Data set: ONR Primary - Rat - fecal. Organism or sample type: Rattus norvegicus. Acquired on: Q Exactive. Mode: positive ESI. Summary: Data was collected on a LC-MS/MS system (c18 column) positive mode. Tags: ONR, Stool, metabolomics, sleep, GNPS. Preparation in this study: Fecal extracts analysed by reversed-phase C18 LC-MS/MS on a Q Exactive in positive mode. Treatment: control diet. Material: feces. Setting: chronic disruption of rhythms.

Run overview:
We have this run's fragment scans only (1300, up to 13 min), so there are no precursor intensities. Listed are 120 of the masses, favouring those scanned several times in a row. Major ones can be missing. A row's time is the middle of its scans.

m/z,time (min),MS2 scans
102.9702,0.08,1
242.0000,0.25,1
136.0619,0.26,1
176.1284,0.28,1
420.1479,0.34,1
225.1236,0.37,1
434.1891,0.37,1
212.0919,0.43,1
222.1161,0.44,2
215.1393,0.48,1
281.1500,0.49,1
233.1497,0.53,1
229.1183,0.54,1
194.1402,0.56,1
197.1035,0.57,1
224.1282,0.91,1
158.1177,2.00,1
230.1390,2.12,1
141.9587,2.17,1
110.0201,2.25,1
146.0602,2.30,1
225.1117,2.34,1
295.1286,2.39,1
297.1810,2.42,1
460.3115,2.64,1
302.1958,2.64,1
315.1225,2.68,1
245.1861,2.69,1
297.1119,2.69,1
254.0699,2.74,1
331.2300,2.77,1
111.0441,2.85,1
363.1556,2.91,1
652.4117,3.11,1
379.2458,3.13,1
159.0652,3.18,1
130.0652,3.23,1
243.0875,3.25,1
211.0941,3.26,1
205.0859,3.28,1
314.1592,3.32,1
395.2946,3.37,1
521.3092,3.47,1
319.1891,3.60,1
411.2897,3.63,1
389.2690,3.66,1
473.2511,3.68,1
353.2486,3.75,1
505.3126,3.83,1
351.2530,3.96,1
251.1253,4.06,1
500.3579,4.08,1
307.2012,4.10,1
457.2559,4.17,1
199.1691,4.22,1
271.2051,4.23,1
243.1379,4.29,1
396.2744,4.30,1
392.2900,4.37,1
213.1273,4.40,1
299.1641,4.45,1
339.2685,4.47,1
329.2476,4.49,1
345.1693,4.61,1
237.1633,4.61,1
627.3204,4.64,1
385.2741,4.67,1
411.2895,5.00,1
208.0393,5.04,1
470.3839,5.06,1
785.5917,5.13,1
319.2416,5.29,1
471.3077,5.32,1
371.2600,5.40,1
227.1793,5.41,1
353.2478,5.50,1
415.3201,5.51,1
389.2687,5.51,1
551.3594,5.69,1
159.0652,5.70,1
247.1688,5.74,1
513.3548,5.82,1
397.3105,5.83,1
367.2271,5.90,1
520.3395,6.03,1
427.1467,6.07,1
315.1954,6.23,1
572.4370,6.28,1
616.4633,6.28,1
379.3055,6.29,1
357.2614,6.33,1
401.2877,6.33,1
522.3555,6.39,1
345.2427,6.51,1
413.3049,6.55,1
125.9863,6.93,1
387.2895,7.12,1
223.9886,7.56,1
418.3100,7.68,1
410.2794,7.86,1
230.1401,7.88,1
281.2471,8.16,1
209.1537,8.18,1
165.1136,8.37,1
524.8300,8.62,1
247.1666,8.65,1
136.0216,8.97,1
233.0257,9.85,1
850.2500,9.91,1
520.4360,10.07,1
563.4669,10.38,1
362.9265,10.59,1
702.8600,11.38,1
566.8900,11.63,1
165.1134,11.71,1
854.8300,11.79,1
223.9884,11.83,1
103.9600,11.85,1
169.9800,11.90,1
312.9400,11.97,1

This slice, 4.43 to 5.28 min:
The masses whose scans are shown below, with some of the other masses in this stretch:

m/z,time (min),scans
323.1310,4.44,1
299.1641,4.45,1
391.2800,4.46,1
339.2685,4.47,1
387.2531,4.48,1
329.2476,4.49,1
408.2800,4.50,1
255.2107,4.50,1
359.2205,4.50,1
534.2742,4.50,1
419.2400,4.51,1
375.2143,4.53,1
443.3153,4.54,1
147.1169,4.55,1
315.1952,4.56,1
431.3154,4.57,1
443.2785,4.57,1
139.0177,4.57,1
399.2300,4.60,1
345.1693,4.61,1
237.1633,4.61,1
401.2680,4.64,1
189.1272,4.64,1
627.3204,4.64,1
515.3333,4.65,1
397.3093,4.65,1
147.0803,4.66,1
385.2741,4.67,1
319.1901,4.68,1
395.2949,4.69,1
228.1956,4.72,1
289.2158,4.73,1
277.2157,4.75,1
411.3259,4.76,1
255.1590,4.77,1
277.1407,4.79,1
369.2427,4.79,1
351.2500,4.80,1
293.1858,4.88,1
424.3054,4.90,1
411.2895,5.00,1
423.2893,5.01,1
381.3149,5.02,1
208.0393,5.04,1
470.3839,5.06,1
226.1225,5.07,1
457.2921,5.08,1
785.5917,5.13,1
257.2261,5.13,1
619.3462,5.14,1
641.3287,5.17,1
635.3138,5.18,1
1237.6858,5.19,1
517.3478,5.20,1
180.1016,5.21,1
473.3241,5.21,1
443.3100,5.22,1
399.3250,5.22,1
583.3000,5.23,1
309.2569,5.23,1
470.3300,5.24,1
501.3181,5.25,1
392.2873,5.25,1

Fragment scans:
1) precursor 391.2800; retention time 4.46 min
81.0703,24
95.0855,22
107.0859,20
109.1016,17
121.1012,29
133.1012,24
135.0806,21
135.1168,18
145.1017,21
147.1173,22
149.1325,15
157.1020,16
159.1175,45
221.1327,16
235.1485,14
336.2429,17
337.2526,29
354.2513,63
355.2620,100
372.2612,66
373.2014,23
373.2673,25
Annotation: By mass alone: 159.1175 C12H15+, 157.1020 C12H13+, 149.1325 C11H17+, 147.1173 C11H15+, 145.1017 C11H13+, 135.1168 C10H15+, 135.0806 C9H11O+, 133.1012 C10H13+, 121.1012 C9H13+, 109.1016 C8H13+, 107.0859 C8H11+, 95.0855 C7H11+, 81.0703 C6H9+.

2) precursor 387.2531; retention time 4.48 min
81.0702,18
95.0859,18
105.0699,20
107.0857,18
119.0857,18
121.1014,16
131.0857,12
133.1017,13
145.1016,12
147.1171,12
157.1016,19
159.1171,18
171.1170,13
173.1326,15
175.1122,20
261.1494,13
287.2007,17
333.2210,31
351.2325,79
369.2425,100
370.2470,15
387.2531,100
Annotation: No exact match. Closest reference: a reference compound, CC(CCC(=O)O)C1CCC2C3CC(=O)C4CC(=O)CCC4(C)C3CCC12C ([M+H]+ 389.2686), shifted by -2.0157 (-H2). Ion C24H35O4+, neutral C24H34O4. The scaffold is a hypothesis.
Fragment ions:
- 387.2531 = precursor
- 369.2425 = C24H33O3+ (loss of H2O)
- 351.2325 = C24H31O2+ (loss of 2 H2O)
- 333.2210 = C24H29O+ (loss of 3 H2O)
- 175.1122 = C12H15O+
- 173.1326 = C13H17+
- 171.1170 = C13H15+
- 159.1171 = C12H15+
- 157.1016 = C12H13+
- 147.1171 = C11H15+
- 145.1016 = C11H13+
- 133.1017 = C10H13+
- 131.0857 = C10H11+
- 121.1014 = C9H13+
- 119.0857 = C9H11+
- 107.0857 = C8H11+
- 105.0699 = C8H9+
- 95.0859 = C7H11+

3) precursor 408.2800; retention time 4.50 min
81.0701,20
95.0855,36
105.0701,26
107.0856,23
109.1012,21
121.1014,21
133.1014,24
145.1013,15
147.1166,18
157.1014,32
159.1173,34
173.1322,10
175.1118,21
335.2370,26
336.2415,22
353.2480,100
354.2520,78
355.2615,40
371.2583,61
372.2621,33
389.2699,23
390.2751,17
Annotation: By mass alone: 173.1322 C13H17+, 159.1173 C12H15+, 157.1014 C12H13+, 147.1166 C11H15+, 145.1013 C11H13+, 133.1014 C10H13+, 121.1014 C9H13+, 109.1012 C8H13+, 107.0856 C8H11+, 105.0701 C8H9+, 95.0855 C7H11+, 81.0701 C6H9+.

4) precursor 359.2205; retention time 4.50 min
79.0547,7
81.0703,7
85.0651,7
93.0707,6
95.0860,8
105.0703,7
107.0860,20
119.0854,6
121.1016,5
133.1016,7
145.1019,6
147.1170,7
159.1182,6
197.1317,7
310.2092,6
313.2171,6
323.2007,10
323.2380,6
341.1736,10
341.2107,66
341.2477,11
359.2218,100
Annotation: Ion formula C20H32NaO4+; adduct and structure open. Likely class: Prenol lipids.
Fragment ions:
- 359.2218 = precursor
- 341.2107 = C20H30NaO3+ (loss of H2O)
- 147.1170 = C11H15+
- 145.1019 = C11H13+
- 133.1016 = C10H13+
- 121.1016 = C9H13+
- 119.0854 = C9H11+
- 107.0860 = C8H11+
- 105.0703 = C8H9+
- 95.0860 = C7H11+
- 93.0707 = C7H9+
- 85.0651 = C5H9O+
- 81.0703 = C6H9+
- 79.0547 = C6H7+

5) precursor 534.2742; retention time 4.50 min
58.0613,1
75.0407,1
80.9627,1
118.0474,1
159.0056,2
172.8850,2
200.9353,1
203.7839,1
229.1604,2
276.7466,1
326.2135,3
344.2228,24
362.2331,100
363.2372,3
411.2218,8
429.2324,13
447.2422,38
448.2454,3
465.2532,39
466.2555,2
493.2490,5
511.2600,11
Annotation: Candidate ion formulas, none certain: C25H46NO7P2+ 0.17.

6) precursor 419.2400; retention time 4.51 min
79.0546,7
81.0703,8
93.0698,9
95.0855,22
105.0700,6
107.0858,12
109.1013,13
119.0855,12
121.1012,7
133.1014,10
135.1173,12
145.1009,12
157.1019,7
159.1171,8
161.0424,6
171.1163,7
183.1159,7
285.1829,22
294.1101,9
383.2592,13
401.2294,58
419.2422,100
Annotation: Best ion formula, uncertain: C22H36NaO6+.
Fragment ions:
- 419.2422 = precursor
- 401.2294 = C22H34NaO5+ (loss of H2O)
- 285.1829 = C17H26NaO2+ (loss of C5H10O4)
- 171.1163 = C13H15+
- 161.0424 = C4H10NaO5+
- 159.1171 = C12H15+
- 157.1019 = C12H13+
- 145.1009 = C11H13+
- 135.1173 = C10H15+
- 133.1014 = C10H13+
- 121.1012 = C9H13+
- 119.0855 = C9H11+
- 109.1013 = C8H13+
- 107.0858 = C8H11+
- 105.0700 = C8H9+
- 95.0855 = C7H11+
- 93.0698 = C7H9+
- 81.0703 = C6H9+
- 79.0546 = C6H7+

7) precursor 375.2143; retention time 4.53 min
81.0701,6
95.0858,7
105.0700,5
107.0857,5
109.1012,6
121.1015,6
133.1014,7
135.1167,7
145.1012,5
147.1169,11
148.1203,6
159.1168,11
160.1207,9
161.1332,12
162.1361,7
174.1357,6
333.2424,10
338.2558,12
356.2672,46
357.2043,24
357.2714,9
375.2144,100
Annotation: Likely formula C20H32O5 ([M+Na]+, ion C20H32NaO5+).
Fragment ions:
- 375.2144 = precursor
- 357.2043 = C20H30NaO4+ (loss of H2O)
- 161.1332 = C12H17+
- 159.1168 = C12H15+
- 147.1169 = C11H15+
- 145.1012 = C11H13+
- 135.1167 = C10H15+
- 133.1014 = C10H13+
- 121.1015 = C9H13+
- 109.1012 = C8H13+
- 107.0857 = C8H11+
- 105.0700 = C8H9+
- 95.0858 = C7H11+
- 81.0701 = C6H9+
Candidates for C20H32O5 [M+Na]+, with the chance of each:
- 0.06 CC12CCC3C(CC(O)C4(O)CC(O)CCC34C)C1CCC2C(=O)O
- 0.04 CC12CCC(O)CC1CCC1C2CC(O)C2(C)C(C(=O)O)CCC12O
- 0.90 something else

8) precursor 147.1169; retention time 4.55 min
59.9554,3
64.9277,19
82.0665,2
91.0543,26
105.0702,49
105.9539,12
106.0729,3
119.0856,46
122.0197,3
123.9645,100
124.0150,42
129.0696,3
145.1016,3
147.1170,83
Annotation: Best ion formula, uncertain: C11H15+.

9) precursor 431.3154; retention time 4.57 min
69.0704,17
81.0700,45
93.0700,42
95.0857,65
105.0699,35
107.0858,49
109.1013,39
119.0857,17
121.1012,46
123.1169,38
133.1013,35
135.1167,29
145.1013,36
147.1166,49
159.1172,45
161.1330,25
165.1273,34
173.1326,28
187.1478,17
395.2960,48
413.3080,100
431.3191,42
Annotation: Ion formula C27H43O4+; adduct and structure open. Likely class: Steroids and steroid derivatives.
Fragment ions:
- 431.3191 = precursor
- 395.2960 = C27H39O2+ (loss of 2 H2O)
- 187.1478 = C14H19+
- 173.1326 = C13H17+
- 165.1273 = C11H17O+
- 161.1330 = C12H17+
- 159.1172 = C12H15+
- 147.1166 = C11H15+
- 145.1013 = C11H13+
- 135.1167 = C10H15+
- 133.1013 = C10H13+
- 123.1169 = C9H15+
- 121.1012 = C9H13+
- 119.0857 = C9H11+
- 109.1013 = C8H13+
- 107.0858 = C8H11+
- 105.0699 = C8H9+
- 95.0857 = C7H11+
- 93.0700 = C7H9+
- 81.0700 = C6H9+
- 69.0704 = C5H9+

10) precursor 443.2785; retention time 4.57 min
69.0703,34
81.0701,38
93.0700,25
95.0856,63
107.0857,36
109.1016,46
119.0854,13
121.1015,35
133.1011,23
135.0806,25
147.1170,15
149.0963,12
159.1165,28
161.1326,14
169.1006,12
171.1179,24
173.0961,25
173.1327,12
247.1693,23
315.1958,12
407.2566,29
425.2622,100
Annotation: Neutral losses: 2 H2O to 407.2566. By mass alone: 173.1327 C13H17+, 171.1179 C13H15+, 161.1326 C12H17+, 159.1165 C12H15+, 149.0963 C10H13O+, 147.1170 C11H15+, 135.0806 C9H11O+, 133.1011 C10H13+, 121.1015 C9H13+, 119.0854 C9H11+, 109.1016 C8H13+, 107.0857 C8H11+, 95.0856 C7H11+, 93.0700 C7H9+, 81.0701 C6H9+, 69.0703 C5H9+.

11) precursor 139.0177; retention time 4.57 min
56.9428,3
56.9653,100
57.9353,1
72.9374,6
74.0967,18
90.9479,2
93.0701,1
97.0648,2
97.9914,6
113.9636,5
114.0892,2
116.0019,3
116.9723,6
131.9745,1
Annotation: Likely inorganic or metal-containing ion.

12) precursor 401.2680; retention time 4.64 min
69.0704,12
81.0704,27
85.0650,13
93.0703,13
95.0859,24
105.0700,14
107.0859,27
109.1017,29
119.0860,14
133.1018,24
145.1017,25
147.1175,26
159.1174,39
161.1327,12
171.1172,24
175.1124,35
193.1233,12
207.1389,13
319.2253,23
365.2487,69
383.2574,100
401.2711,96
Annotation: Ion formula C25H37O4+; adduct and structure open.
Fragment ions:
- 401.2711 = precursor
- 383.2574 = C25H35O3+ (loss of H2O)
- 365.2487 = C25H33O2+ (loss of 2 H2O)
- 207.1389 = C13H19O2+ (loss of C12H18O2)
- 193.1233 = C12H17O2+
- 175.1124 = C12H15O+
- 171.1172 = C13H15+
- 161.1327 = C12H17+
- 159.1174 = C12H15+
- 147.1175 = C11H15+
- 145.1017 = C11H13+
- 133.1018 = C10H13+
- 119.0860 = C9H11+
- 109.1017 = C8H13+
- 107.0859 = C8H11+
- 105.0700 = C8H9+
- 95.0859 = C7H11+
- 93.0703 = C7H9+
- 85.0650 = C5H9O+
- 81.0704 = C6H9+
- 69.0704 = C5H9+

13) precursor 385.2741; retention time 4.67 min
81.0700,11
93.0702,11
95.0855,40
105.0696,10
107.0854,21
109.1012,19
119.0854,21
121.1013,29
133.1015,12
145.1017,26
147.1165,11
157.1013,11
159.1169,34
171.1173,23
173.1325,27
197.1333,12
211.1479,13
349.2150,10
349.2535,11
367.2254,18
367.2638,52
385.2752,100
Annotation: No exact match. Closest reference: 9-acetyl-17-hydroxy-10,14-dimethyl-20-oxahexacyclo[11.9.0.0<2,10>.0<4,9>.0<14, 19>.0<19,21>]docosane, CC(=O)C12CCCCC1CC1C3CC4OC45CC(O)CCC5(C)C3CCC12C ([M+H]+ 387.2894), shifted by -2.0157 (-H2). Formula C25H36O3, [M+H]+. The link is tentative.
Fragment ions:
- 385.2752 = precursor
- 367.2638 = C25H35O2+ (loss of H2O)
- 349.2535 = C25H33O+ (loss of 2 H2O)
- 211.1479 = C16H19+ (loss of C9H18O3)
- 197.1333 = C15H17+ (loss of C10H20O3)
- 173.1325 = C13H17+
- 171.1173 = C13H15+
- 159.1169 = C12H15+
- 157.1013 = C12H13+
- 147.1165 = C11H15+
- 145.1017 = C11H13+
- 133.1015 = C10H13+
- 121.1013 = C9H13+
- 119.0854 = C9H11+
- 109.1012 = C8H13+
- 107.0854 = C8H11+
- 105.0696 = C8H9+
- 95.0855 = C7H11+
- 93.0702 = C7H9+
- 81.0700 = C6H9+

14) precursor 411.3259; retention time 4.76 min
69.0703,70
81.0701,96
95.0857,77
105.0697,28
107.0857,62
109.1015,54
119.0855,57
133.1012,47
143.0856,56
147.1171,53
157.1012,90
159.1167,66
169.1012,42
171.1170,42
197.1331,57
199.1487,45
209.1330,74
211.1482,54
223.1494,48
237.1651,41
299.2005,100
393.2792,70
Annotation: Candidate ion formulas, none certain: C28H43O2+ 0.88. Under C28H43O2+: assigned ions: 299.2005 C20H27O2+, 237.1651 C18H21+, 223.1494 C17H19+, 211.1482 C16H19+, 209.1330 C16H17+, 199.1487 C15H19+, 197.1331 C15H17+, 171.1170 C13H15+, 169.1012 C13H13+, 159.1167 C12H15+, 157.1012 C12H13+, 147.1171 C11H15+, 143.0856 C11H11+, 133.1012 C10H13+, 119.0855 C9H11+, 109.1015 C8H13+, 107.0857 C8H11+, 105.0697 C8H9+, 95.0857 C7H11+, 81.0701 C6H9+, 69.0703 C5H9+.

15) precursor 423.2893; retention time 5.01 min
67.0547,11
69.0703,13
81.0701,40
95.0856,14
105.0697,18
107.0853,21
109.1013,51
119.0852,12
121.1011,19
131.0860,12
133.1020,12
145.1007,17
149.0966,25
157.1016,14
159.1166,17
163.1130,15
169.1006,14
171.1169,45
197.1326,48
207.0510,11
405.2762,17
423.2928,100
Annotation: Ion formula C28H39O3+; adduct and structure open.
Fragment ions:
- 423.2928 = precursor
- 197.1326 = C15H17+
- 171.1169 = C13H15+
- 169.1006 = C13H13+
- 159.1166 = C12H15+
- 157.1016 = C12H13+
- 149.0966 = C10H13O+
- 145.1007 = C11H13+
- 133.1020 = C10H13+
- 131.0860 = C10H11+
- 121.1011 = C9H13+
- 119.0852 = C9H11+
- 109.1013 = C8H13+
- 107.0853 = C8H11+
- 105.0697 = C8H9+
- 95.0856 = C7H11+
- 81.0701 = C6H9+
- 69.0703 = C5H9+
- 67.0547 = C5H7+

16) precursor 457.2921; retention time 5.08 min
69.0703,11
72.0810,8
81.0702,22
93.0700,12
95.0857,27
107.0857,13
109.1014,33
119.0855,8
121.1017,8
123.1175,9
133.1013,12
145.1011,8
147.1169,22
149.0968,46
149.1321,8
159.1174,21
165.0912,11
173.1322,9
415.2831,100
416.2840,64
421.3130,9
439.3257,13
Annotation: Neutral losses: C2H2O to 415.2831. By mass alone: 173.1322 C13H17+, 159.1174 C12H15+, 149.1321 C11H17+, 149.0968 C10H13O+, 147.1169 C11H15+, 145.1011 C11H13+, 133.1013 C10H13+, 123.1175 C9H15+, 121.1017 C9H13+, 119.0855 C9H11+, 109.1014 C8H13+, 107.0857 C8H11+, 95.0857 C7H11+, 93.0700 C7H9+, 81.0702 C6H9+, 72.0810 C4H10N+, 69.0703 C5H9+.

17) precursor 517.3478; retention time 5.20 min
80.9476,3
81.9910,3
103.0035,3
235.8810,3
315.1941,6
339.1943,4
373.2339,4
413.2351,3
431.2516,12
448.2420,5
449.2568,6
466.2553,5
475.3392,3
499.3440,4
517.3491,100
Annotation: Best ion formula, uncertain: C29H50NaO6+. A better scan would help confirm this.

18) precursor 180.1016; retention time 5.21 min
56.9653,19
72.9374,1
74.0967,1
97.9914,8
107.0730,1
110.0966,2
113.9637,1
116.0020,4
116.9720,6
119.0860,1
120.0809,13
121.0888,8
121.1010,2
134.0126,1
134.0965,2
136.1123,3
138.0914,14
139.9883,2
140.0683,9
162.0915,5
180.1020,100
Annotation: Ion formula C10H14NO2+; adduct and structure open.
Fragment ions:
- 180.1020 = precursor
- 162.0915 = C10H12NO+ (loss of H2O)
- 138.0914 = C8H12NO+ (loss of C2H2O)
- 136.1123 = C9H14N+ (loss of CO2)
- 134.0965 = C9H12N+ (loss of CH2O2)
- 121.1010 = C9H13+ (loss of CHNO2)
- 121.0888 = C8H11N+•
- 120.0809 = C8H10N+ (loss of C2H4O2)
- 119.0860 = C9H11+ (loss of CH3NO2)
- 110.0966 = C7H12N+ (loss of C3H2O2)

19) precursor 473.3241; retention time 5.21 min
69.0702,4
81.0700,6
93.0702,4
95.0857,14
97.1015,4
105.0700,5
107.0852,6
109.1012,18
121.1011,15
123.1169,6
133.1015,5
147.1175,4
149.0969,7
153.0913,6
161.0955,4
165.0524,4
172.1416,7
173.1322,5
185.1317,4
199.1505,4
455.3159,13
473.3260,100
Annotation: Best ion formula, uncertain: C29H45O5+. A better scan would help confirm this.
Fragment ions:
- 473.3260 = precursor
- 455.3159 = C29H43O4+ (loss of H2O)
- 173.1322 = C13H17+
- 161.0955 = C11H13O+
- 153.0913 = C9H13O2+
- 149.0969 = C10H13O+
- 147.1175 = C11H15+
- 133.1015 = C10H13+
- 123.1169 = C9H15+
- 121.1011 = C9H13+
- 109.1012 = C8H13+
- 107.0852 = C8H11+
- 105.0700 = C8H9+
- 97.1015 = C7H13+
- 95.0857 = C7H11+
- 93.0702 = C7H9+
- 81.0700 = C6H9+
- 69.0702 = C5H9+

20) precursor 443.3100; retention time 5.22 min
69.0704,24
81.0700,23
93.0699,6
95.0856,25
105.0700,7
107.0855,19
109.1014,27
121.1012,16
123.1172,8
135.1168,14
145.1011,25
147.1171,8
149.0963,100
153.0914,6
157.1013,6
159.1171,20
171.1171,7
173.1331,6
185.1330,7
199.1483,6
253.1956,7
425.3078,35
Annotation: By mass alone: 173.1331 C13H17+, 171.1171 C13H15+, 159.1171 C12H15+, 157.1013 C12H13+, 149.0963 C10H13O+, 147.1171 C11H15+, 145.1011 C11H13+, 135.1168 C10H15+, 123.1172 C9H15+, 121.1012 C9H13+, 109.1014 C8H13+, 107.0855 C8H11+, 105.0700 C8H9+, 95.0856 C7H11+, 93.0699 C7H9+, 81.0700 C6H9+, 69.0704 C5H9+.

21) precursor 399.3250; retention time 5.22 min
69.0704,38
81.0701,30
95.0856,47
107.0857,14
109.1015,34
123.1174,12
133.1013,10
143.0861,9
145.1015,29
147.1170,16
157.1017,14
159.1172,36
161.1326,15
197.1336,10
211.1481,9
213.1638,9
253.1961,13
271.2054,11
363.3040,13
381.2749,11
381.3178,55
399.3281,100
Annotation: Ion formula C27H43O2+; adduct and structure open. Likely class: Steroids and steroid derivatives.
Fragment ions:
- 399.3281 = precursor
- 363.3040 = C27H39+ (loss of 2 H2O)
- 271.2054 = C19H27O+ (loss of C8H16O)
- 253.1961 = C19H25+ (loss of C8H18O2)
- 213.1638 = C16H21+ (loss of C11H22O2)
- 211.1481 = C16H19+ (loss of C11H24O2)
- 197.1336 = C15H17+
- 161.1326 = C12H17+
- 159.1172 = C12H15+
- 157.1017 = C12H13+
- 147.1170 = C11H15+
- 145.1015 = C11H13+
- 143.0861 = C11H11+
- 133.1013 = C10H13+
- 123.1174 = C9H15+
- 109.1015 = C8H13+
- 107.0857 = C8H11+
- 95.0856 = C7H11+
- 81.0701 = C6H9+
- 69.0704 = C5H9+
Candidates, with the chance of each:
- 0.06 CC(CO)C(O)CCC(C)C1CCC2C3C(O)C=C4CC(O)CCC4(C)C3CCC12C as [M+H-2H2O]+
- 0.05 CC(CO)CCCC(C)C1C(O)CC2C3C(O)C=C4CC(O)CCC4(C)C3CCC21C as [M+H-2H2O]+ (in silico)
- 0.03 1alpha,25-Dihydroxy-previtamin D3, CC1=C(C=CC2=CCCC3(C)C2CCC3C(C)CCCC(C)(C)O)CC(O)CC1O as [M+H-H2O]+
- 0.03 CC(CO)CCCC(C)C1CCC2C3C(O)C=C4CC(O)CCC4(C)C3CC(O)C12C as [M+H-2H2O]+
- 0.83 something else

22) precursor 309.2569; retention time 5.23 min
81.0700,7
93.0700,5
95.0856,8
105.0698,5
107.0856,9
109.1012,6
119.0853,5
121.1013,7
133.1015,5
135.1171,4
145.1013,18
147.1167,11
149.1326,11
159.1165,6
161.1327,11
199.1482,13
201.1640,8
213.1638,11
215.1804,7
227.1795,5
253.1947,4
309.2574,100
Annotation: Best ion formula, uncertain: C23H33+. A better scan would help confirm this.
Fragment ions:
- 309.2574 = precursor
- 253.1947 = C19H25+ (loss of C4H8)
- 227.1795 = C17H23+ (loss of C6H10)
- 215.1804 = C16H23+ (loss of C7H10)
- 213.1638 = C16H21+ (loss of C7H12)
- 201.1640 = C15H21+ (loss of C8H12)
- 199.1482 = C15H19+ (loss of C8H14)
- 161.1327 = C12H17+ (loss of C11H16)
- 159.1165 = C12H15+ (loss of C11H18)
- 149.1326 = C11H17+ (loss of C12H16)
- 147.1167 = C11H15+ (loss of C12H18)
- 145.1013 = C11H13+ (loss of C12H20)
- 135.1171 = C10H15+ (loss of C13H18)
- 133.1015 = C10H13+ (loss of C13H20)
- 121.1013 = C9H13+ (loss of C14H20)
- 119.0853 = C9H11+ (loss of C14H22)
- 109.1012 = C8H13+
- 107.0856 = C8H11+
- 105.0698 = C8H9+
- 95.0856 = C7H11+
- 93.0700 = C7H9+
- 81.0700 = C6H9+

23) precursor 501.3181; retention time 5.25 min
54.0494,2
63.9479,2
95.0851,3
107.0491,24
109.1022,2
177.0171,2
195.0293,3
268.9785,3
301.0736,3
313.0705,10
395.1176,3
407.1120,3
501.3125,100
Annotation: By mass alone: 107.0491 C7H7O+, 95.0851 C7H11+.

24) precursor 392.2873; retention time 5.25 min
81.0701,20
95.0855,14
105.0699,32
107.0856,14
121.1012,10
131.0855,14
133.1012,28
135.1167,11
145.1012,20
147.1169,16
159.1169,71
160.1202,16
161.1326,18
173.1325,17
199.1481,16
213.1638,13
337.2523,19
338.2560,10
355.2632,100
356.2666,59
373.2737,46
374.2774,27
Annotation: Likely formula C24H38O4 ([M+H]+, ion C24H39O4+). Likely class: Steroids and steroid derivatives. What was isolated is the M+1 isotope of that ion.

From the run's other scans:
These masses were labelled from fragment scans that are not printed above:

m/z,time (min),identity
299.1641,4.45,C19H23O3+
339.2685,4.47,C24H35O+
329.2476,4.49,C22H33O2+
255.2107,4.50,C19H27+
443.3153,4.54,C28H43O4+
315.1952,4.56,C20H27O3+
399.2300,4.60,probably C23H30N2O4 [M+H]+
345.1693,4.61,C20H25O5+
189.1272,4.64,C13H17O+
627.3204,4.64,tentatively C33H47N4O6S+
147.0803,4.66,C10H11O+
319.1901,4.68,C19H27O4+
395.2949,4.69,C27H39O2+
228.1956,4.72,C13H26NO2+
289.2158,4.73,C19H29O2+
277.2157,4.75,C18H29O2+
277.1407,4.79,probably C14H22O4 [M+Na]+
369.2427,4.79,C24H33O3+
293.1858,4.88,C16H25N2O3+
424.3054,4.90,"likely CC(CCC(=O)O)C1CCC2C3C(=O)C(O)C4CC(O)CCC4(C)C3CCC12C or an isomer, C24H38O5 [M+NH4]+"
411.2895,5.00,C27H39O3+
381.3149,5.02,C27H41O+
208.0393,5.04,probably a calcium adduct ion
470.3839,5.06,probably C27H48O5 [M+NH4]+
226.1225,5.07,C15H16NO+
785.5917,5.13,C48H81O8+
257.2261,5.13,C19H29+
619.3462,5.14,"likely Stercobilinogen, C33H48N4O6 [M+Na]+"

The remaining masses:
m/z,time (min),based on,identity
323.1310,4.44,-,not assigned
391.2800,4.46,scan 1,not assigned
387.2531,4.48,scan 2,probably C24H34O4 [M+H]+
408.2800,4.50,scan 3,not assigned
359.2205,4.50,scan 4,C20H32NaO4+
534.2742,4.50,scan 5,not assigned
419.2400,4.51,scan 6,tentatively C22H36NaO6+
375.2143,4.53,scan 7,probably C20H32O5 [M+Na]+
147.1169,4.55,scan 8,tentatively C11H15+
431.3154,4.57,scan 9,C27H43O4+
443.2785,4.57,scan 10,not assigned
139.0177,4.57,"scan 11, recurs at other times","probably an inorganic or metal-containing ion (perhaps background, or a peak's tail)"
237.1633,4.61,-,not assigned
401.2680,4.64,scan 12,C25H37O4+
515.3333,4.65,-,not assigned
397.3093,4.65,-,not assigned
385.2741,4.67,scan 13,probably C25H36O3 [M+H]+
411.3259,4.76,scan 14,not assigned
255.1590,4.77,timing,probably [M+H]+ of the molecule that gives 277.1407 (C14H22O4)
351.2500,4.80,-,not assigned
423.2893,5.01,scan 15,C28H39O3+
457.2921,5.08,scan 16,not assigned
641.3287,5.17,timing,probably [M+2Na-H]+ of the molecule that gives 619.3462 (likely Stercobilinogen)
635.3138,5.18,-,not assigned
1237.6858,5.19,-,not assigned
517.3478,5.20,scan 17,tentatively C29H50NaO6+
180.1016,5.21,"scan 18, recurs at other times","C10H14NO2+ (perhaps background, or a peak's tail)"
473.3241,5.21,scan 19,tentatively C29H45O5+
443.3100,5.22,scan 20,not assigned
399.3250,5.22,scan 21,C27H43O2+
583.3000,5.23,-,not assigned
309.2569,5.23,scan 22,tentatively C23H33+
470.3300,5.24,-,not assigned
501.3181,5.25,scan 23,not assigned
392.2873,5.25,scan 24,perhaps an isotope peak of C24H39O4+

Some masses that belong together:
- At 4.79 min, 2 masses probably come from one molecule, C14H22O4: 277.1407 [M+Na]+ and 255.1590 [M+H]+.
- At 5.14 min, 2 masses probably come from one molecule, likely Stercobilinogen (C33H48N4O6): 619.3462 [M+Na]+ and 641.3287 [M+2Na-H]+.